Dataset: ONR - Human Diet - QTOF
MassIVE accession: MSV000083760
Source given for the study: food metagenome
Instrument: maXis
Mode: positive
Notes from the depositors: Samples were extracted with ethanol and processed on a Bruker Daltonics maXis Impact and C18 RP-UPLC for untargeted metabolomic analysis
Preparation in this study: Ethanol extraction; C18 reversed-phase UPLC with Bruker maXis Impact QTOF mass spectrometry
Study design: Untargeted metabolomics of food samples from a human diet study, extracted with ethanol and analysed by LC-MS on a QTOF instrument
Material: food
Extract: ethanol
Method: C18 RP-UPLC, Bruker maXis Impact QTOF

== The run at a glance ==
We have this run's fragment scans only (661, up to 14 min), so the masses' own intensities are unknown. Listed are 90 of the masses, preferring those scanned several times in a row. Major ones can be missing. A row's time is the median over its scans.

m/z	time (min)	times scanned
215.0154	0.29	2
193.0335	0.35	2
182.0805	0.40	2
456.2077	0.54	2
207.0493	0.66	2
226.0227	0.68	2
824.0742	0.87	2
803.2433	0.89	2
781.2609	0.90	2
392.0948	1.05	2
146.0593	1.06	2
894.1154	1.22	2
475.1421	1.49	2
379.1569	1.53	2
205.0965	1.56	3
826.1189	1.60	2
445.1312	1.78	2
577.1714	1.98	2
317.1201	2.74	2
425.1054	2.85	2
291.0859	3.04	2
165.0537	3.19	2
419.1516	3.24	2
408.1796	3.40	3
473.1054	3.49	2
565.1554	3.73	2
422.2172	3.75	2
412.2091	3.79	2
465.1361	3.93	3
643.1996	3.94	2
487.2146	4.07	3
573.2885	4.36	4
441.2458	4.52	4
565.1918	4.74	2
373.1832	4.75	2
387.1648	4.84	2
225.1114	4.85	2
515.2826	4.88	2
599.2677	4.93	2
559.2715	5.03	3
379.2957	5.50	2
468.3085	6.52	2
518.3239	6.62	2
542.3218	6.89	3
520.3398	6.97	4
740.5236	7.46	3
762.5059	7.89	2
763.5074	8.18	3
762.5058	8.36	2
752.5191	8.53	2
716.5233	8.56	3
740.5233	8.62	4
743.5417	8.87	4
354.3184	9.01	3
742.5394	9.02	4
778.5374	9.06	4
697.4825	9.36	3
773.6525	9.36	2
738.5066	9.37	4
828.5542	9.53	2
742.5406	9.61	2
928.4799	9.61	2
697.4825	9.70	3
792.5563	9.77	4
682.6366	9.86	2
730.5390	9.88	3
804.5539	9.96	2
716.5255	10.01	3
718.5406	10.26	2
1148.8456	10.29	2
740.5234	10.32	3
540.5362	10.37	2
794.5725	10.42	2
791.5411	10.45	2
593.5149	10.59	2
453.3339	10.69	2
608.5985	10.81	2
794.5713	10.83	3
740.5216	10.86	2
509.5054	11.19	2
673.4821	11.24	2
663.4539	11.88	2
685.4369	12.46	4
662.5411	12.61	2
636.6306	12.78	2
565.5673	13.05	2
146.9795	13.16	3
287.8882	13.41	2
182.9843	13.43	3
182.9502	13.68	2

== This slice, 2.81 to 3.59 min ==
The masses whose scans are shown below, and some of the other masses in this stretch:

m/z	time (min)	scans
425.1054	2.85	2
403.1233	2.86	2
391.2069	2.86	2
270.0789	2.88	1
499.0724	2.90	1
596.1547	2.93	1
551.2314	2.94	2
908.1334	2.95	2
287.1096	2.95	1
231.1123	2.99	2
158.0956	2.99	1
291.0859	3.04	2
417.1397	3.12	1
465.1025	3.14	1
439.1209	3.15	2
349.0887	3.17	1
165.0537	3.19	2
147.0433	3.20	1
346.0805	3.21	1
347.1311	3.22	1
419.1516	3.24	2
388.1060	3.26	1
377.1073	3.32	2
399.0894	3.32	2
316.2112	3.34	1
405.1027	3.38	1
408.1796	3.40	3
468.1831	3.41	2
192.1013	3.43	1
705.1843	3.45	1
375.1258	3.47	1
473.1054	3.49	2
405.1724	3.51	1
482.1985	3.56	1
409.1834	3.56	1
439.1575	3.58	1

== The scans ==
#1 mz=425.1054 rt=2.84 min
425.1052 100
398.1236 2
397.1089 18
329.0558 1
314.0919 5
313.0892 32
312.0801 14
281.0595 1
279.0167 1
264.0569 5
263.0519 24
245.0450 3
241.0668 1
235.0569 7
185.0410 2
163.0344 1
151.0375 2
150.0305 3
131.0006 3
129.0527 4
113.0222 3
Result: C17H22NaO11+; most likely C17H22O11 as [M+Na]+. No structure assigned.
Annotated peaks:
- 113.0222 C5H5O3+
- 185.0410 C6H10NaO5+
- 263.0519 C11H12NaO6+
- 397.1089 C16H22NaO10+ loss of CO
- 425.1052 C17H22NaO11+ precursor

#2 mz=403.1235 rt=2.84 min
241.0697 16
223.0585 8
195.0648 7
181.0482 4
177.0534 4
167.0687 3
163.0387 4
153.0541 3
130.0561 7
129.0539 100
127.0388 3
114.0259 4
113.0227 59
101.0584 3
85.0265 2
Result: Appears at about the same time as scan 1, and the two masses fit one molecule, C17H22O11, as [M+Na]+ there and [M+H]+ here. So this ion is probably C17H23O11+.
Annotated peaks:
- 113.0227 C5H5O3+
- 129.0539 C6H9O3+
- 195.0648 C10H11O4+
- 223.0585 C11H11O5+
- 241.0697 C11H13O6+

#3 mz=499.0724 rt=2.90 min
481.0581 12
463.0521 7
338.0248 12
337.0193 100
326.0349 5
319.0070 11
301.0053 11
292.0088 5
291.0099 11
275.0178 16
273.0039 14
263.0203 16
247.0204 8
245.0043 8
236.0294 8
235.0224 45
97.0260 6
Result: C20H19O15+; most likely C20H18O15 as [M+H]+. No structure assigned.
Annotated peaks:
- 235.0224 C11H7O6+
- 247.0204 C12H7O6+
- 275.0178 C13H7O7+
- 291.0099 C13H7O8+
- 337.0193 C14H9O10+
- 463.0521 C20H15O13+ loss of 2 H2O
- 481.0581 C20H17O14+ loss of H2O

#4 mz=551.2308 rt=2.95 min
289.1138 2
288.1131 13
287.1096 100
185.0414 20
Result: Best ion formula, uncertain: C22H40NaO14+.
Annotated peaks:
- 185.0414 C6H10NaO5+

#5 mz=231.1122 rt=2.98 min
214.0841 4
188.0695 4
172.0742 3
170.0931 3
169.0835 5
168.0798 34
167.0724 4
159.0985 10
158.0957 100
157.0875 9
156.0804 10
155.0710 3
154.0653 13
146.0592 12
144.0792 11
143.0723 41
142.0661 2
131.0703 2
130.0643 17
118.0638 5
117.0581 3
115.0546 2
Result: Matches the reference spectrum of Tetrahydroharman-3-carboxylic acid. Formula C13H14N2O2, ion [M+H]+, structure c12c([nH]c3ccccc13)C(C)NC(C(=O)O)C2.
Annotated peaks:
- 118.0638 C8H8N+
- 130.0643 C9H8N+ indolylmethyl (quinolinium)
- 142.0661 C10H8N+ loss of C3H7NO2
- 144.0792 C10H10N+ loss of C3H5NO2
- 146.0592 C9H8NO+ loss of C4H7NO
- 154.0653 C11H8N+ loss of C2H7NO2
- 156.0804 C11H10N+ loss of C2H5NO2
- 158.0957 C11H12N+ loss of C2H3NO2
- 168.0798 C12H10N+ loss of CH5NO2
- 188.0695 C11H10NO2+ loss of C2H5N
- 214.0841 C13H12NO2+ loss of NH3

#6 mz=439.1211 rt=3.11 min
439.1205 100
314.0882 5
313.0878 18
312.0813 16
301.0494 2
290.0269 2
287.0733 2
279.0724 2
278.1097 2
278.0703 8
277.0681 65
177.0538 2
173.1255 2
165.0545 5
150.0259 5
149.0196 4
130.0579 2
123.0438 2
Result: Best ion formula, uncertain: C18H24NaO11+.
Annotated peaks:
- 149.0196 C6H6NaO3+
- 165.0545 C9H9O3+
- 277.0681 C12H14NaO6+
- 439.1205 C18H24NaO11+ precursor

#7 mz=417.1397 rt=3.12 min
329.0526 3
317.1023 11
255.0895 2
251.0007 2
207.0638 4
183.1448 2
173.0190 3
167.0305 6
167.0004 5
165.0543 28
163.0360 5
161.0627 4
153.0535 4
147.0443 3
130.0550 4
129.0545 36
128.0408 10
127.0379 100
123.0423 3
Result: Best ion formula, uncertain: C18H25O11+.
Annotated peaks:
- 127.0379 C6H7O3+
- 129.0545 C6H9O3+
- 153.0535 C8H9O3+
- 165.0543 C9H9O3+
- 207.0638 C11H11O4+
- 317.1023 C17H17O6+

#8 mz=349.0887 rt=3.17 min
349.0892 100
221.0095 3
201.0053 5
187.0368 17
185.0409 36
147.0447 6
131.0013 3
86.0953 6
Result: Formula candidates: C11H18N4O7P+, score 0.09. Losses from the precursor: C6H10O5 to 187.0368. Fragments with one fitting formula: 86.0953 C5H12N+.

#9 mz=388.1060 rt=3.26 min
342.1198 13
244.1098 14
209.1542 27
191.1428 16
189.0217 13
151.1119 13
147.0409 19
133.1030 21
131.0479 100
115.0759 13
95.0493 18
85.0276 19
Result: Formula candidates: C16H22NO8S+, score 0.38.

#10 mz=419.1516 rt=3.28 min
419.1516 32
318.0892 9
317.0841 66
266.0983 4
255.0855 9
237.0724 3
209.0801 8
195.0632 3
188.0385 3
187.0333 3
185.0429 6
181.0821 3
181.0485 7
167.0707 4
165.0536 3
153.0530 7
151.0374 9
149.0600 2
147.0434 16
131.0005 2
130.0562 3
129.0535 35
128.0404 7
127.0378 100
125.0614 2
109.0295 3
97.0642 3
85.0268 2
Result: C16H28NaO11+; most likely C16H28O11 as [M+Na]+. No structure assigned. A better scan would help confirm this.
Annotated peaks:
- 127.0378 C6H7O3+
- 129.0535 C6H9O3+
- 147.0434 C9H7O2+
- 167.0707 C9H11O3+
- 181.0485 C9H9O4+
- 209.0801 C11H13O4+
- 419.1516 C16H28NaO11+ precursor

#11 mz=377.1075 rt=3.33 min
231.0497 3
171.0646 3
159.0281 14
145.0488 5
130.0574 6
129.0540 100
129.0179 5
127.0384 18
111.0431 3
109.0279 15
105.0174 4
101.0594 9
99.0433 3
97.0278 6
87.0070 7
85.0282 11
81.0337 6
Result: [M+H]+ of C15H20O11; a weak lead is Furaneol 4-(6-malonylglucoside), CC1=C(OC2OC(COC(=O)CC(=O)O)C(O)C(O)C2O)C(=O)C(C)O1 or something close to it.
Annotated peaks:
- 81.0337 C5H5O+
- 85.0282 C4H5O2+
- 87.0070 C3H3O3+
- 97.0278 C5H5O2+
- 101.0594 C5H9O2+
- 109.0279 C6H5O2+
- 127.0384 C6H7O3+
- 129.0179 C5H5O4+
- 129.0540 C6H9O3+
- 145.0488 C6H9O4+
- 159.0281 C6H7O5+

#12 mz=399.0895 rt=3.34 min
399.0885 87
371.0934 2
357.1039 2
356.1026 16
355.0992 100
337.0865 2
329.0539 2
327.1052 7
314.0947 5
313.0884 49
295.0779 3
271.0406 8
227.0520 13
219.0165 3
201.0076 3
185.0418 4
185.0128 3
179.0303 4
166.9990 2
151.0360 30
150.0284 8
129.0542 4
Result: Comes out with scan 11, and the two masses fit one molecule, C15H20O11, as [M+H]+ there and [M+Na]+ here. [M+Na]+ of C15H20O11; a weak lead is Furaneol 4-(6-malonylglucoside), CC1=C(OC2OC(COC(=O)CC(=O)O)C(O)C(O)C2O)C(=O)C(C)O1 or something close to it.
Annotated peaks:
- 151.0360 C6H8NaO3+
- 185.0418 C6H10NaO5+
- 271.0406 C9H12NaO8+
- 313.0884 C12H18NaO8+ loss of C3H2O3
- 355.0992 C14H20NaO9+ loss of CO2
- 399.0885 C15H20NaO11+ precursor

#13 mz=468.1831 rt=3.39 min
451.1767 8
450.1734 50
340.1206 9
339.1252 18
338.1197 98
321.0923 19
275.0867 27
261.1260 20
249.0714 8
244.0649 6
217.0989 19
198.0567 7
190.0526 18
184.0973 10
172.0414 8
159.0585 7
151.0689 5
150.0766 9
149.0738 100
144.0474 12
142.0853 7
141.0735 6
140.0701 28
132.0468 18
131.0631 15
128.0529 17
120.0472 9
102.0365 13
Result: C18H34N3O7S2+; most likely C18H33N3O7S2 as [M+H]+. No structure assigned.
Annotated peaks:
- 102.0365 C4H8NS+
- 120.0472 C4H10NOS+
- 128.0529 C6H10NS+
- 131.0631 C5H11N2S+
- 132.0468 C5H10NOS+
- 140.0701 C7H10NO2+
- 142.0853 C7H12NO2+
- 144.0474 C6H10NOS+
- 149.0738 C5H13N2OS+
- 159.0585 C6H11N2OS+
- 172.0414 C7H10NO2S+
- 184.0973 C9H14NO3+
- 190.0526 C7H12NO3S+
- 198.0567 C9H12NO2S+
- 261.1260 C11H21N2O3S+
- 321.0923 C12H21N2O4S2+
- 450.1734 C18H32N3O6S2+ loss of H2O

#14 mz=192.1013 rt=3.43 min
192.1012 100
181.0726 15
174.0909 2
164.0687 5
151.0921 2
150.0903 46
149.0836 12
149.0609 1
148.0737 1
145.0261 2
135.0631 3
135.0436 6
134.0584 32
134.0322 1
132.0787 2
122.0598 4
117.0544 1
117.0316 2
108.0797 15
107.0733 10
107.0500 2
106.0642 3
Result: Ion formula C11H14NO2+; adduct and structure open.
Annotated peaks:
- 106.0642 C7H8N+ loss of C4H6O2
- 107.0500 C7H7O+ loss of C4H7NO
- 108.0797 C7H10N+ loss of C4H4O2
- 117.0316 C8H5O+ loss of C3H9NO
- 122.0598 C7H8NO+ loss of C4H6O
- 132.0787 C9H10N+ loss of C2H4O2
- 134.0584 C8H8NO+ loss of C3H6O
- 135.0436 C8H7O2+ loss of C3H7N
- 150.0903 C9H12NO+ loss of C2H2O
- 164.0687 C9H10NO2+ loss of C2H4
- 174.0909 C11H12NO+ loss of H2O
- 192.1012 C11H14NO2+ precursor

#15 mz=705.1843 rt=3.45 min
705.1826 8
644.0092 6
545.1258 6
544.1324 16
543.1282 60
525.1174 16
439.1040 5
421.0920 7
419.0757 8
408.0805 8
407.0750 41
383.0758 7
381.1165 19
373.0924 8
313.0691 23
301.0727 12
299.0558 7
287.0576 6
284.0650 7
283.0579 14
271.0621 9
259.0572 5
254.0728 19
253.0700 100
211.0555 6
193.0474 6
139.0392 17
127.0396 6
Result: C36H33O15+; most likely C36H32O15 as [M+H]+. No structure assigned.
Annotated peaks:
- 127.0396 C6H7O3+
- 139.0392 C7H7O3+
- 193.0474 C10H9O4+
- 253.0700 C12H13O6+
- 259.0572 C14H11O5+
- 271.0621 C8H15O10+
- 283.0579 C16H11O5+
- 287.0576 C8H15O11+
- 299.0558 C16H11O6+
- 301.0727 C9H17O11+
- 313.0691 C17H13O6+
- 381.1165 C18H21O9+
- 383.0758 C20H15O8+
- 407.0750 C22H15O8+
- 419.0757 C23H15O8+
- 525.1174 C30H21O9+
- 543.1282 C30H23O10+
- 705.1826 C36H33O15+ precursor

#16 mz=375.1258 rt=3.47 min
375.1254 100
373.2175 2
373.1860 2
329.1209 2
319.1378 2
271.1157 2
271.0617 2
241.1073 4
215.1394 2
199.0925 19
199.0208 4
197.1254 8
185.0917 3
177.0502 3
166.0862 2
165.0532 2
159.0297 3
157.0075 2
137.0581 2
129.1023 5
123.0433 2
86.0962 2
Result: Losses from the precursor: C6H8O6 to 199.0925. Fragments with one fitting formula: 86.0962 C5H12N+.

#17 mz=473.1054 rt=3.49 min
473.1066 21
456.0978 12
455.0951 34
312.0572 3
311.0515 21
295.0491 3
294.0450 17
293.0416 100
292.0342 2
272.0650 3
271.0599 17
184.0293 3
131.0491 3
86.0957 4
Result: C21H22NaO11+; most likely C21H22O11 as [M+Na]+. No structure assigned.
Annotated peaks:
- 271.0599 C15H11O5+
- 293.0416 C15H10NaO5+
- 311.0515 C15H12NaO6+
- 455.0951 C21H20NaO10+ loss of H2O
- 473.1066 C21H22NaO11+ precursor

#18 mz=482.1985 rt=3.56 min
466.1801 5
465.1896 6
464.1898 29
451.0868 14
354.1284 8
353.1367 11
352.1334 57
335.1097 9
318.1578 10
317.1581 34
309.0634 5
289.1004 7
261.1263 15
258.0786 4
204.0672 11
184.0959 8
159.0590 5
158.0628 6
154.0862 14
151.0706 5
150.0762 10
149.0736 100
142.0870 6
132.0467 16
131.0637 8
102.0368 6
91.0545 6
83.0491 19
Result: C19H36N3O7S2+; most likely C19H35N3O7S2 as [M+H]+. No structure assigned.
Annotated peaks:
- 83.0491 C5H7O+
- 91.0545 C7H7+
- 102.0368 C4H8NS+
- 131.0637 C5H11N2S+
- 132.0467 C5H10NOS+
- 142.0870 C7H12NO2+
- 149.0736 C5H13N2OS+
- 151.0706 C4H11N2O4+
- 154.0862 C8H12NO2+
- 158.0628 C7H12NOS+
- 159.0590 C6H11N2OS+
- 184.0959 C9H14NO3+
- 204.0672 C8H14NO3S+
- 464.1898 C19H34N3O6S2+ loss of H2O

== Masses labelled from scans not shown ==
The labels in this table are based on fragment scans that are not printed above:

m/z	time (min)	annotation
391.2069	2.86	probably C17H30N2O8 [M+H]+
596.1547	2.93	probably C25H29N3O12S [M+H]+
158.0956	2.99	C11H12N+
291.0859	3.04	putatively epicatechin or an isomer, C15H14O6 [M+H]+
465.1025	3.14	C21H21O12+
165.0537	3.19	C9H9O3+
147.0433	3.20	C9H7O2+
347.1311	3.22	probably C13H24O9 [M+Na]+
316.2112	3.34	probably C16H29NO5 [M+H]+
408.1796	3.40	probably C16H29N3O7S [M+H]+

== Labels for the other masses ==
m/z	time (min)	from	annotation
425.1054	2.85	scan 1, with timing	probably [M+Na]+ of the molecule that gives 403.1233 (C17H22O11)
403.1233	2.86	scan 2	probably C17H22O11 [M+H]+
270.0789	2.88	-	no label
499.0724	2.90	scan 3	probably C20H18O15 [M+H]+
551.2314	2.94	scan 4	tentatively C22H40NaO14+
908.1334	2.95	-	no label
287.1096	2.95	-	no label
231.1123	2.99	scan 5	putatively Tetrahydroharman-3-carboxylic acid, C13H14N2O2 [M+H]+
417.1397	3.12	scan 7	tentatively C18H25O11+
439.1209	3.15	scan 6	tentatively C18H24NaO11+
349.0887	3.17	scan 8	no label
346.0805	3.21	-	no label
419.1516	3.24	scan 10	probably C16H28O11 [M+Na]+
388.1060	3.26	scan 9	no label
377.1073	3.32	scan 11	tentatively Furaneol 4-(6-malonylglucoside) or an isomer, C15H20O11 [M+H]+
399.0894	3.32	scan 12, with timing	probably [M+Na]+ of the molecule that gives 377.1073 (tentatively Furaneol 4-(6-malonylglucoside) or an isomer)
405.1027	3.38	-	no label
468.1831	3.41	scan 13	probably C18H33N3O7S2 [M+H]+
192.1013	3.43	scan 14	C11H14NO2+
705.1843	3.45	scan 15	probably C36H32O15 [M+H]+
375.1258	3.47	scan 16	no label
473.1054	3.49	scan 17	probably C21H22O11 [M+Na]+
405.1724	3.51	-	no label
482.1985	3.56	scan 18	probably C19H35N3O7S2 [M+H]+
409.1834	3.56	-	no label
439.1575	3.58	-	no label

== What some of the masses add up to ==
- At 2.86 min, 2 masses probably come from one molecule, C17H22O11: 403.1233 [M+H]+ and 425.1054 [M+Na]+.
- At 3.32 min, 2 masses probably come from one molecule, tentatively Furaneol 4-(6-malonylglucoside) or an isomer (C15H20O11): 377.1073 [M+H]+ and 399.0894 [M+Na]+.